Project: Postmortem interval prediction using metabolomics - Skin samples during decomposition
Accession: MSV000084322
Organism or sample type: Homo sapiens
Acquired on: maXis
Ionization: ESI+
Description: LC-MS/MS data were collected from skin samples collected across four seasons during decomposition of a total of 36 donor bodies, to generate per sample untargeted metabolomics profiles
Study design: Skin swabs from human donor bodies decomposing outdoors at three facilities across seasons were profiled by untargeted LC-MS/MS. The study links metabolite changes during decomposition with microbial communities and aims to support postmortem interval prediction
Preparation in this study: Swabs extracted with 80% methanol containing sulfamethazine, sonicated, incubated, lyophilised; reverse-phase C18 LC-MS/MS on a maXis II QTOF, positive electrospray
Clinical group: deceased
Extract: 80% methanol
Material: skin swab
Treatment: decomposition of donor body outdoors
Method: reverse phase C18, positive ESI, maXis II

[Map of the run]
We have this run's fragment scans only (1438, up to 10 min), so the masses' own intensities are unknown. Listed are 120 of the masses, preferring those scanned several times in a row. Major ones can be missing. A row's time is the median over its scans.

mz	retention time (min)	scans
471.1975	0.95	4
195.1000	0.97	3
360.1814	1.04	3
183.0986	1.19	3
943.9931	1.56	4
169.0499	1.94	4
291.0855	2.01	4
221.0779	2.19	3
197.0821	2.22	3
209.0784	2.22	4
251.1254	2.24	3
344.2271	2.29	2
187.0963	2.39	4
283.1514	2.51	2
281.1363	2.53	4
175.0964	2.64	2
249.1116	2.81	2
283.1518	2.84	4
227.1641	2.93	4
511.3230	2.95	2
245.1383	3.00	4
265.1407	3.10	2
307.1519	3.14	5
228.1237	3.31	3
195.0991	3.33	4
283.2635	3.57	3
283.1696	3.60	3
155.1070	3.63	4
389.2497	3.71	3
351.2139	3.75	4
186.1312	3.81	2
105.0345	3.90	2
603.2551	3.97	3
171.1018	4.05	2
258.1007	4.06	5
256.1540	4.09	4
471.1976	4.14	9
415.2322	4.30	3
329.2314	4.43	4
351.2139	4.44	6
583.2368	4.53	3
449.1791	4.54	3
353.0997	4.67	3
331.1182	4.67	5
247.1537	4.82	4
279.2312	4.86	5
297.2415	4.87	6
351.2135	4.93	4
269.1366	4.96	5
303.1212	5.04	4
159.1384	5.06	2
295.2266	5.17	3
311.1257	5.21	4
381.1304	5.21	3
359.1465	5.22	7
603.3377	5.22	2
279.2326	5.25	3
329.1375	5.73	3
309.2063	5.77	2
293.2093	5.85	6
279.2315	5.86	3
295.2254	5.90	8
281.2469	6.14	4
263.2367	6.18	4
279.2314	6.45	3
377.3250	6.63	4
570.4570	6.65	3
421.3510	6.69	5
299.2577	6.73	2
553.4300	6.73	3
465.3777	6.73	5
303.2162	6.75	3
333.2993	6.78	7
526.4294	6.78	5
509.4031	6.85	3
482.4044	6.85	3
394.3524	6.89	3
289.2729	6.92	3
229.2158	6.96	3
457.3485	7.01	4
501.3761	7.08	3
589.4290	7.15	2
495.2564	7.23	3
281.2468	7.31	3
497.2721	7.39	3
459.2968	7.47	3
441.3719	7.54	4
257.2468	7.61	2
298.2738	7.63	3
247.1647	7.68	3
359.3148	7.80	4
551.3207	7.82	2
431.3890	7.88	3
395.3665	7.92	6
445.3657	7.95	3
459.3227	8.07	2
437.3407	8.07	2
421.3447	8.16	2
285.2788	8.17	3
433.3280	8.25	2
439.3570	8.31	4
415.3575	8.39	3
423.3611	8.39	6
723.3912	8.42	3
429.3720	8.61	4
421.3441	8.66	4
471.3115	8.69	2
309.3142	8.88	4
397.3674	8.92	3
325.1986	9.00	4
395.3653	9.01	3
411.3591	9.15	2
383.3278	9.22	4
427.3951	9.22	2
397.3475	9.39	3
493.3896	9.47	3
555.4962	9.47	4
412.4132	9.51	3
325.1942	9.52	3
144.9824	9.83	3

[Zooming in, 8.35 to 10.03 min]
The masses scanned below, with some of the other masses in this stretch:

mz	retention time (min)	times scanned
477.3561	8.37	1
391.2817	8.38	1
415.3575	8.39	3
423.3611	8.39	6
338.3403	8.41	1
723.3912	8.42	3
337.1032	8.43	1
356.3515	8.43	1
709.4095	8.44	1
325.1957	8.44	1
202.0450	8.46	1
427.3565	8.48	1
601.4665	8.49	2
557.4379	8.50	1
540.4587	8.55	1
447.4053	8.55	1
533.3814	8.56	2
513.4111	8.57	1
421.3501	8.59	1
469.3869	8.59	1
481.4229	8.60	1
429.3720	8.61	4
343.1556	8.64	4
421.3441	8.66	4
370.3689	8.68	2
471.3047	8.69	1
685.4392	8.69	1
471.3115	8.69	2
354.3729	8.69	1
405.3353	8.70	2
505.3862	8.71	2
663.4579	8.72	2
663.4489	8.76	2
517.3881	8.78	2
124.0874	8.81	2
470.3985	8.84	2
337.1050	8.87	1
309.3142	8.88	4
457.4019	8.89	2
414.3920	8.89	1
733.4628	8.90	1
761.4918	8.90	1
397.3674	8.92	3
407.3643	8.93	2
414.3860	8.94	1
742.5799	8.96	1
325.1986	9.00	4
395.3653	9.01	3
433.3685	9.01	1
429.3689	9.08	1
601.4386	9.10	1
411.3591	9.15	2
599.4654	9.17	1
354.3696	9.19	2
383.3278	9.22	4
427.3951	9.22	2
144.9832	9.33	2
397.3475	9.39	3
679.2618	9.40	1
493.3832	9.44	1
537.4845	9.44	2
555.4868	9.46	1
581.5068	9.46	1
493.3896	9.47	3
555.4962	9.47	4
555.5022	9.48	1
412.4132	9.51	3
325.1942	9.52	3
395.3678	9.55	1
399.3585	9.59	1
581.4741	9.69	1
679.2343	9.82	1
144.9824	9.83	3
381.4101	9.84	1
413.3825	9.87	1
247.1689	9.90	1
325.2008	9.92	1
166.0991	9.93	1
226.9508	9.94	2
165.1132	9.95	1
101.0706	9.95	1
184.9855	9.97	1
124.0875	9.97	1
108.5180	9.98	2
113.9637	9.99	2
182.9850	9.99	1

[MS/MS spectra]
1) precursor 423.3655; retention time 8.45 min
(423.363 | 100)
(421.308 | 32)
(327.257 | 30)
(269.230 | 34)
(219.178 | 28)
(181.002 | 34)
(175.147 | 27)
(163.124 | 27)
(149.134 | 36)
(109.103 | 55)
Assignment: Tentative composition C30H47O+. A better scan would help confirm this. Some main peaks are unassigned, so the spectrum may be mixed.

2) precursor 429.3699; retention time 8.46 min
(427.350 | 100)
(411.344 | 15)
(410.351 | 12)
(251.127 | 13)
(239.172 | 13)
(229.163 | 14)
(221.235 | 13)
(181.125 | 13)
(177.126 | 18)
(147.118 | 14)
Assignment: Tentative composition C29H49O2+. A better scan would help confirm this. Some main peaks are unassigned, so the spectrum may be mixed.

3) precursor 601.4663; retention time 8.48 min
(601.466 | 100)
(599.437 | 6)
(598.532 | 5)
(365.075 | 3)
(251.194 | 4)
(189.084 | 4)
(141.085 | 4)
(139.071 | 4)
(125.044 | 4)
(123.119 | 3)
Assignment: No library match. Formula: undetermined. Low-mass fragments fit 123.119 C9H15+.

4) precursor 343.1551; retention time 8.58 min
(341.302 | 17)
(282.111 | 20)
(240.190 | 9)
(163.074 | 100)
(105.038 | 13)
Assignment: [M+H]+ of C20H22O5; best candidate, uncertain: Di(propylene glycol) dibenzoate, CC(COCC(C)OC(=O)c1ccccc1)OC(=O)c1ccccc1.
Peak assignments:
  m/z 163.074 C10H11O2+
Possible structures for C20H22O5 [M+H]+ (probability):
  Di(propylene glycol) dibenzoate, CC(COCC(C)OC(=O)c1ccccc1)OC(=O)c1ccccc1, p=0.65
  2-(2-benzoyloxypropoxy)propyl benzoate, CC(COC(=O)c1ccccc1)OCC(C)OC(=O)c1ccccc1, p=0.03
  other, p=0.32

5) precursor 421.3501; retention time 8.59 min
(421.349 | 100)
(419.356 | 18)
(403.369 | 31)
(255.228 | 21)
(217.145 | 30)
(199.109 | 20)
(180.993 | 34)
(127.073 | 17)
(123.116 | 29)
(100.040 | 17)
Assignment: Tentative composition C30H45O+. A better scan would help confirm this. Some main peaks are unassigned, so the spectrum may be mixed.

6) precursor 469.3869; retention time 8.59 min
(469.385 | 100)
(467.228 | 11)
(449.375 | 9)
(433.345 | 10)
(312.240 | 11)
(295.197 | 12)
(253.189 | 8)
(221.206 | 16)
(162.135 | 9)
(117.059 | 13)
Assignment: Tentative composition C26H54NaO5+. Another ion of the same compound would help confirm this.

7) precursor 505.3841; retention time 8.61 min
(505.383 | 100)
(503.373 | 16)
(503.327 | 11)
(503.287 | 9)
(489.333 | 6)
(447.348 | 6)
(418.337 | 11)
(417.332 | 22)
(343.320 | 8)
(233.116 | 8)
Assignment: Tentative composition C29H54NaO5+. Another ion of the same compound would help confirm this.

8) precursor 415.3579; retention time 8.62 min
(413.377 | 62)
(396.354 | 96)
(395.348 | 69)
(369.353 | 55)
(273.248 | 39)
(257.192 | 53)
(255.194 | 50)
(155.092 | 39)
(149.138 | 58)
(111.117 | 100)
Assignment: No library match. Formula: undetermined. Precursor loses CH2O2 to 369.353. Low-mass fragments fit 149.138 C5H17N4O+, 111.117 C8H15+.

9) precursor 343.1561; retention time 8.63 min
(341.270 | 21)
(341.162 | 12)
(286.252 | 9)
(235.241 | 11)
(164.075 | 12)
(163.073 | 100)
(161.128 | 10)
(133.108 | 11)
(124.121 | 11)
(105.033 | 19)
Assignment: Tentative composition C20H23O5+. A better scan would help confirm this. Some main peaks are unassigned, so the spectrum may be mixed.

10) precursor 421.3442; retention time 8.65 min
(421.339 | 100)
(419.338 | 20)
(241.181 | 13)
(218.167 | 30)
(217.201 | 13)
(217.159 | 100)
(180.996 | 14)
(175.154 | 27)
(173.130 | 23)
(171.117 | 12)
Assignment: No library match. Formula: undetermined.

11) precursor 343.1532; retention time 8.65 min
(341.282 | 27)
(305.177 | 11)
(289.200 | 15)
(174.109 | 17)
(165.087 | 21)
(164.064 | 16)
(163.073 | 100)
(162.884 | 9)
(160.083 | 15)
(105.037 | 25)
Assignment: Tentative composition C20H23O5+. Some main peaks are unassigned, so the spectrum may be mixed.

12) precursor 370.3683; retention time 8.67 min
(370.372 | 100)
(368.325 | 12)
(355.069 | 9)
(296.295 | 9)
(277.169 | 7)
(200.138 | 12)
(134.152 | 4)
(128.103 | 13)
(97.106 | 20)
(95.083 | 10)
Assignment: Tentative composition C23H48NO2+. A better scan would help confirm this.

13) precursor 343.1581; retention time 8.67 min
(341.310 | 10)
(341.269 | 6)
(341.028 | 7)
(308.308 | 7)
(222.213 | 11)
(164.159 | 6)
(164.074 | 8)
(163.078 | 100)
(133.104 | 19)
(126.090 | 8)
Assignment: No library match. Tentative formulas, best first: C18H23N4OS+, score 0.21.

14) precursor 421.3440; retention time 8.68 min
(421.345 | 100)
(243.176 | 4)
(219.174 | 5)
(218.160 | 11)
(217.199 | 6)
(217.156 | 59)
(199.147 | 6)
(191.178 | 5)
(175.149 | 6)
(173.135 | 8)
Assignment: Composition C30H45O+; not identified further. A better scan would help confirm this.

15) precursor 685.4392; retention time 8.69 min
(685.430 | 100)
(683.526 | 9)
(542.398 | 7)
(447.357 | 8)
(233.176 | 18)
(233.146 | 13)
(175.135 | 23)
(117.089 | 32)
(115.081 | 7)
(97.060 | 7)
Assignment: Tentative composition C42H63NaO4P+. Another ion of the same compound would help confirm this.

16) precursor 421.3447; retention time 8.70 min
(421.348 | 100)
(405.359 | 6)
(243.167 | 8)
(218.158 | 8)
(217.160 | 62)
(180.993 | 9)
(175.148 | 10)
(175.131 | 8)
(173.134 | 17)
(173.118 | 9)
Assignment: Composition C30H45O+; not identified further. A better scan would help confirm this.
Peak assignments:
  m/z 173.134 C13H17+
  m/z 175.148 C13H19+
  m/z 217.160 C15H21O+
  m/z 421.348 precursor

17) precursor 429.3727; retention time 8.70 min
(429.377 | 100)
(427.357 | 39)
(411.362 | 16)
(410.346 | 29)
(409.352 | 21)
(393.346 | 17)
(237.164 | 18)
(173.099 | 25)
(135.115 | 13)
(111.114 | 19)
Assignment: Tentative composition C29H49O2+.

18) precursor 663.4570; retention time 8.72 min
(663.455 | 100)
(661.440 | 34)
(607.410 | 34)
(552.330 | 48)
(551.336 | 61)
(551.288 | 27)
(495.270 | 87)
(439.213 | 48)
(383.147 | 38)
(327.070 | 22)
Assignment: Tentative composition C42H64O4P+. Some main peaks are unassigned, so the spectrum may be mixed.

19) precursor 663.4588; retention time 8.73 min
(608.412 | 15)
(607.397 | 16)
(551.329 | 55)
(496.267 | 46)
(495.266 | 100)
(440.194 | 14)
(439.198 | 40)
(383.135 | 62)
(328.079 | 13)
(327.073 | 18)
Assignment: Composition C42H64O4P+; not identified further. A better scan would help confirm this.

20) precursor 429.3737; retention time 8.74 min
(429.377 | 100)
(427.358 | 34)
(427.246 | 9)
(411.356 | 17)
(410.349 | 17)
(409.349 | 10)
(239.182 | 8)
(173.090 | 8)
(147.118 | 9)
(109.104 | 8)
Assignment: Tentative composition C29H49O2+. A better scan would help confirm this.

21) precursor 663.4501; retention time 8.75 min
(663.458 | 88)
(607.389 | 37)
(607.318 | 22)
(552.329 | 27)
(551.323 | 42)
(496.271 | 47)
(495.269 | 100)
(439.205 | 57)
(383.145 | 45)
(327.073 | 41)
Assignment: Ion C42H64O4P+, likely [M+H]+ of C42H63O4P; structure open. Class: Organic phosphoric acids and derivatives.
Peak assignments:
  m/z 383.145 C22H24O4P+
  m/z 439.205 C26H32O4P+
  m/z 495.269 C30H40O4P+
  m/z 607.389 C38H56O4P+ (C4H8 lost)
  m/z 663.458 precursor
Possible structures for C42H63O4P [M+H]+ (probability):
  Tris(2,4-di-tert-butylphenyl)phosphate, CC(C)(C)c1ccc(OP(=O)(Oc2ccc(C(C)(C)C)cc2C(C)(C)C)Oc2ccc(C(C)(C)C)cc2C(C)(C)C)c(C(C)(C)C)c1, p=0.40
  other, p=0.60

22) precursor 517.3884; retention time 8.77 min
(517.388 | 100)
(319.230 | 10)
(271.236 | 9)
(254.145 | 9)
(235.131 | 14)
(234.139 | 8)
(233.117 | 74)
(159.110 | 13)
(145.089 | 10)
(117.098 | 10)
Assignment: Ion C30H54NaO5+, likely [M+Na]+ of C30H54O5; structure open. A better scan would help confirm this.
Peak assignments:
  m/z 319.230 C20H31O3+
  m/z 517.388 precursor

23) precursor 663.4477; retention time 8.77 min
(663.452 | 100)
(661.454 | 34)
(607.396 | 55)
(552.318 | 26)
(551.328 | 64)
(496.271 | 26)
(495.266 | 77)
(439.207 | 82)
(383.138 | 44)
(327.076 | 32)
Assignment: Tentative composition C42H64O4P+.
Peak assignments:
  m/z 327.076 C18H16O4P+
  m/z 383.138 C22H24O4P+
  m/z 439.207 C26H32O4P+
  m/z 495.266 C30H40O4P+
  m/z 551.328 C34H48O4P+
  m/z 607.396 C38H56O4P+ (C4H8 lost)
  m/z 663.452 precursor
Possible structures for C42H63O4P [M+H]+ (probability):
  Tris(2,4-di-tert-butylphenyl)phosphate, CC(C)(C)c1ccc(OP(=O)(Oc2ccc(C(C)(C)C)cc2C(C)(C)C)Oc2ccc(C(C)(C)C)cc2C(C)(C)C)c(C(C)(C)C)c1, p=0.19
  tris(2,6-ditert-butylphenyl) phosphate, CC(C)(C)c1cccc(C(C)(C)C)c1OP(=O)(Oc1c(C(C)(C)C)cccc1C(C)(C)C)Oc1c(C(C)(C)C)cccc1C(C)(C)C, p=0.03
  other, p=0.78

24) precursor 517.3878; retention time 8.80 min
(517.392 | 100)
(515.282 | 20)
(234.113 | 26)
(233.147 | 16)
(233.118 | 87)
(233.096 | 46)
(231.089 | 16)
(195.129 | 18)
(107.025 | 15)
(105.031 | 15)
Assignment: Composition C30H54NaO5+; not identified further. A better scan would help confirm this.

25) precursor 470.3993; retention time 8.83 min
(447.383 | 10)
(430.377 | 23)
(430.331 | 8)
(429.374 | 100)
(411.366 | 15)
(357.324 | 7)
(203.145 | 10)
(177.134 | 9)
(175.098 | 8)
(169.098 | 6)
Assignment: Tentative composition C31H52NO2+. Another ion of the same compound would help confirm this.
Peak assignments:
  m/z 203.145 C14H19O+
  m/z 411.366 C29H47O+ (C2H5NO lost)
  m/z 429.374 C29H49O2+ (C2H3N lost)

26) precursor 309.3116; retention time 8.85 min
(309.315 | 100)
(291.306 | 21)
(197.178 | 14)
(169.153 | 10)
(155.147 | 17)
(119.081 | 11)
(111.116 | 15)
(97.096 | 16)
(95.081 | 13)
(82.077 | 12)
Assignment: Tentative composition C21H41O+. A better scan would help confirm this.

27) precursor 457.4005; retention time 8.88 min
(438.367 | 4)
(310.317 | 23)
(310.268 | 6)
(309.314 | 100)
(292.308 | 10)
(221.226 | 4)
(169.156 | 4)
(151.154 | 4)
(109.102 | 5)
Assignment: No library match. Tentative formulas, best first: C31H53O2+, score 0.32.

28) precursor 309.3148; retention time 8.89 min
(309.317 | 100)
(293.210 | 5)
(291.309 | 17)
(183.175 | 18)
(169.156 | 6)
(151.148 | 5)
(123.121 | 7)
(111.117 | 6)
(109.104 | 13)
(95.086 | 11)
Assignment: Tentative composition C21H41O+.

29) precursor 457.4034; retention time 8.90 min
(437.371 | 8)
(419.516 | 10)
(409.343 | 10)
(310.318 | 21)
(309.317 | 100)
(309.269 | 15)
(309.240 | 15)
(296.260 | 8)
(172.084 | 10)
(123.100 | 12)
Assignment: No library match. Tentative formulas, best first: C31H53O2+, score 0.12.

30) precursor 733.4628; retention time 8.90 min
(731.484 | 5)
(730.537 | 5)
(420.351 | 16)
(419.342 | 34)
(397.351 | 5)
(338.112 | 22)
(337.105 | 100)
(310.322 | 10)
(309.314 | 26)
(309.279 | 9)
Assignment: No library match. Formula: undetermined.

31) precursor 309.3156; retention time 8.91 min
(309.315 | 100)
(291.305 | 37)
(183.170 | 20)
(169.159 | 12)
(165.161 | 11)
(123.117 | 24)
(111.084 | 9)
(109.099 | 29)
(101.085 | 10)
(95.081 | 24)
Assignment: Tentative composition C21H41O+.

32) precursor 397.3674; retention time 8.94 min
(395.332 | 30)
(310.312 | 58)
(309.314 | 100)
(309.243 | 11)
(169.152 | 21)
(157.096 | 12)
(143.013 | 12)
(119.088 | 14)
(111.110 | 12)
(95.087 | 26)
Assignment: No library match. Formula: undetermined. Low-mass fragments fit 95.087 C7H11+.

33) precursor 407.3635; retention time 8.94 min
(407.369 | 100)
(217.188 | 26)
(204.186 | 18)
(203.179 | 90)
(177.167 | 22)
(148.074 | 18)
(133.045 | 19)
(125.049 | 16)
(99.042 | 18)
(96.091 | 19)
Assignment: Tentative composition C30H47+. A better scan would help confirm this. Some main peaks are unassigned, so the spectrum may be mixed.

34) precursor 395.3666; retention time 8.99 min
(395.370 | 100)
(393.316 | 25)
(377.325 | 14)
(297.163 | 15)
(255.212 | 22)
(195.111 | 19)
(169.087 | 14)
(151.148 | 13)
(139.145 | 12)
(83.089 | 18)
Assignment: Tentative composition C29H47+. Another ion of the same compound would help confirm this. Some main peaks are unassigned, so the spectrum may be mixed.

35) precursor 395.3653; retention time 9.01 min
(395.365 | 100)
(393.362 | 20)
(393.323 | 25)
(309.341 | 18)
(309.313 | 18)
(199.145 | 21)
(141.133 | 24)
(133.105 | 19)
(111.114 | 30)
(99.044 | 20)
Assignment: Tentative composition C29H47+. A better scan would help confirm this. Some main peaks are unassigned, so the spectrum may be mixed.

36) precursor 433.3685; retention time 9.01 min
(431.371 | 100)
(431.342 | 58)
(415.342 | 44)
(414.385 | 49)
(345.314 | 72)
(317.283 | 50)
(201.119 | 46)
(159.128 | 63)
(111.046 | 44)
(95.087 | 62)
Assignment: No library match. Formula: undetermined. Low-mass fragments fit 111.046 C6H7O2+, 95.087 C7H11+.

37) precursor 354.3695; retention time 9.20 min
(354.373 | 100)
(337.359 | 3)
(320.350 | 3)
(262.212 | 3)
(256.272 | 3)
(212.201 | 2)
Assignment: Tentative composition C23H48NO+. A better scan would help confirm this.

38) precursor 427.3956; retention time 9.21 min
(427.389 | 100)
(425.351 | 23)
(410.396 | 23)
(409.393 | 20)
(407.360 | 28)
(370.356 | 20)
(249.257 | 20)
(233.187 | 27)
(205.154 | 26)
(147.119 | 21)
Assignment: Tentative composition C30H51O+. A better scan would help confirm this. Some main peaks are unassigned, so the spectrum may be mixed.

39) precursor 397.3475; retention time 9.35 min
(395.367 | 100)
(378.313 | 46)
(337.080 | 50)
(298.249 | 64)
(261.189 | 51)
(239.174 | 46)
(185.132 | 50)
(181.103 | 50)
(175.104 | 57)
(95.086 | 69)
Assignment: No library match. Formula: undetermined.

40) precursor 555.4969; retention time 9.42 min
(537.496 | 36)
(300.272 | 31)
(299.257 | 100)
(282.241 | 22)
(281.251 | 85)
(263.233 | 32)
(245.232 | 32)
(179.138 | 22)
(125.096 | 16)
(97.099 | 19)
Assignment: Tentative composition C34H67O5+. Some main peaks are unassigned, so the spectrum may be mixed.

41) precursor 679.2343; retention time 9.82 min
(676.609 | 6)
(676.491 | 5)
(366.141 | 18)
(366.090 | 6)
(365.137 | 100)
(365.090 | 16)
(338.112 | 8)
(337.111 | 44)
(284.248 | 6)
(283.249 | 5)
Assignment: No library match. Tentative formulas, best first: C36H39O13+, score 0.26.

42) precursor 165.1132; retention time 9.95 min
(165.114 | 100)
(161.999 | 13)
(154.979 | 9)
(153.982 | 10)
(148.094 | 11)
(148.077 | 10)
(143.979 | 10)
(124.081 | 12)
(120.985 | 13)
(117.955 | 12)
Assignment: Tentative composition C8H13N4+. A better scan would help confirm this.

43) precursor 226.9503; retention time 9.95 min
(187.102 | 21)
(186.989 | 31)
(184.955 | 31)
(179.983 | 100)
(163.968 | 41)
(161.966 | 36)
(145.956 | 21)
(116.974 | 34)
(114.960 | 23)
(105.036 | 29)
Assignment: Reads as salt cluster ion. A better scan would help confirm this.

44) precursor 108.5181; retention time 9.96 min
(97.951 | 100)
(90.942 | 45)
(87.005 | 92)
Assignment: Reads as inorganic or metal-containing ion. A better scan would help confirm this.

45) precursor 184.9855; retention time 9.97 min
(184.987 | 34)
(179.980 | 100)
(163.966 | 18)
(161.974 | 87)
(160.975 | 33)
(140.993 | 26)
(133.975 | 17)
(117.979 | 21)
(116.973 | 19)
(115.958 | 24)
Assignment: Reads as inorganic or metal-containing ion. A better scan would help confirm this.

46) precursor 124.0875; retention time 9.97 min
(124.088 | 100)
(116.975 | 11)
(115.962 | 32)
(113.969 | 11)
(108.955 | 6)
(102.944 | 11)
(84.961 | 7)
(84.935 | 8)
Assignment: Tentative composition C6H10N3+. A better scan would help confirm this.

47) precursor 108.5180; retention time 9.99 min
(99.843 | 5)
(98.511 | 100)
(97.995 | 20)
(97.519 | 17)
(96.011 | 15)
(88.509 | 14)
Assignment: Reads as inorganic or metal-containing ion. A better scan would help confirm this.

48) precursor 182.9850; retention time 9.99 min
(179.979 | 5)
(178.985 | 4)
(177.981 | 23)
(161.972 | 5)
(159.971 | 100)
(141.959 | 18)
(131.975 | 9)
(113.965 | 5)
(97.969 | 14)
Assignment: Reads as inorganic or metal-containing ion.

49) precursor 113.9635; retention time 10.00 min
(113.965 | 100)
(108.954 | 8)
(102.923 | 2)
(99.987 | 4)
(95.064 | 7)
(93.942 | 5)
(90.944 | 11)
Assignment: Likely iron adduct ion: FeC2H4NO+. A better scan would help confirm this.

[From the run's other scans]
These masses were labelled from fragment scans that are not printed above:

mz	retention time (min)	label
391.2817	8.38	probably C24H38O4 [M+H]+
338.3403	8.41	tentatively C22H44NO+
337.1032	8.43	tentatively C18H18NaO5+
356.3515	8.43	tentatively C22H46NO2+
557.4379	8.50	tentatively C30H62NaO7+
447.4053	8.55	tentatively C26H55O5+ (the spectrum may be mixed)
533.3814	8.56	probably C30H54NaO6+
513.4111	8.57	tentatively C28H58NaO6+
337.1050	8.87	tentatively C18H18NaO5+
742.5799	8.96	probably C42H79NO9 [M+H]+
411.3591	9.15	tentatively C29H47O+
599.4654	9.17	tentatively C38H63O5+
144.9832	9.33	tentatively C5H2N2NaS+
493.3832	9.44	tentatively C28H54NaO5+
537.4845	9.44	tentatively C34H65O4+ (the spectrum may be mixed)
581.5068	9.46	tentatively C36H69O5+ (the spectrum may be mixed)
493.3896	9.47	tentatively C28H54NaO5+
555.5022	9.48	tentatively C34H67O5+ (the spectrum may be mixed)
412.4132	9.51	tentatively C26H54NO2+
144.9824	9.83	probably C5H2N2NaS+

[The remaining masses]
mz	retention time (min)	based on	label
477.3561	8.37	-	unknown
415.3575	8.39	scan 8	unknown
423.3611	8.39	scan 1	tentatively C30H47O+ (the spectrum may be mixed)
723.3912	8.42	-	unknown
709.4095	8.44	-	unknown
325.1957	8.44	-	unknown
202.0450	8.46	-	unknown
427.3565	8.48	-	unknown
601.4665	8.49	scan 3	unknown
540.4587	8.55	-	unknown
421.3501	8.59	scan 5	tentatively C30H45O+ (the spectrum may be mixed)
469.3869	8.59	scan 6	tentatively C26H54NaO5+
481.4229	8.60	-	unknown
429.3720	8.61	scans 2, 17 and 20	tentatively C29H49O2+ (the spectrum may be mixed)
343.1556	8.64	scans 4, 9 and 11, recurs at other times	tentatively Di(propylene glycol) dibenzoate, C20H22O5 [M+H]+, usually a lab contaminant (perhaps background, or a peak's tail)
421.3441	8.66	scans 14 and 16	probably C30H45O+
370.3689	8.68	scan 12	tentatively C23H48NO2+
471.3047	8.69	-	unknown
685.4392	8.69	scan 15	tentatively C42H63NaO4P+
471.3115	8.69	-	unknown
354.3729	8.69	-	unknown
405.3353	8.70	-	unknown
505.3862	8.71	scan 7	tentatively C29H54NaO5+
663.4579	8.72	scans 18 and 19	tentatively C42H64O4P+ (the spectrum may be mixed)
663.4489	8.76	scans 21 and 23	probably C42H63O4P [M+H]+
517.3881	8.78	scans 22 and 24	probably C30H54O5 [M+Na]+
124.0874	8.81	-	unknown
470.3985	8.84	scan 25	tentatively C31H52NO2+
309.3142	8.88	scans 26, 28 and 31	tentatively C21H41O+
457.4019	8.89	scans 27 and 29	unknown
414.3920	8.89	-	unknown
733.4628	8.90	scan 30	unknown
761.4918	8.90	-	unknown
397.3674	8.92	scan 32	unknown
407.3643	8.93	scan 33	tentatively C30H47+ (the spectrum may be mixed)
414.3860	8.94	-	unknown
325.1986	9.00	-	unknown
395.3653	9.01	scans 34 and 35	tentatively C29H47+ (the spectrum may be mixed)
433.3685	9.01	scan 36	unknown
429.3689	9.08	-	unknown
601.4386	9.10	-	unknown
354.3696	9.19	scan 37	tentatively C23H48NO+
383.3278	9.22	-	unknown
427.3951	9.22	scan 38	tentatively C30H51O+ (the spectrum may be mixed)
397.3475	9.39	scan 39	unknown
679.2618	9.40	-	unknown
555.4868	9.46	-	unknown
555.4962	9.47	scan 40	tentatively C34H67O5+ (the spectrum may be mixed)
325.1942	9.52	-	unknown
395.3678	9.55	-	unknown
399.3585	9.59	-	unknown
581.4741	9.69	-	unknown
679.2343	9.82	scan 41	unknown
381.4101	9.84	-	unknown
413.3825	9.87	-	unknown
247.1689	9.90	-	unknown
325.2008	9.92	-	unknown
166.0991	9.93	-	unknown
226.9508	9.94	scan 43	probably a salt cluster ion
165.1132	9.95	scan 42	tentatively C8H13N4+
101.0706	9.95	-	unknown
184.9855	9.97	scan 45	probably an inorganic or metal-containing ion
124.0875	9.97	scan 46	tentatively C6H10N3+
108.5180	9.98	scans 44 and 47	probably an inorganic or metal-containing ion
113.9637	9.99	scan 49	probably an iron adduct ion
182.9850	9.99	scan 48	probably an inorganic or metal-containing ion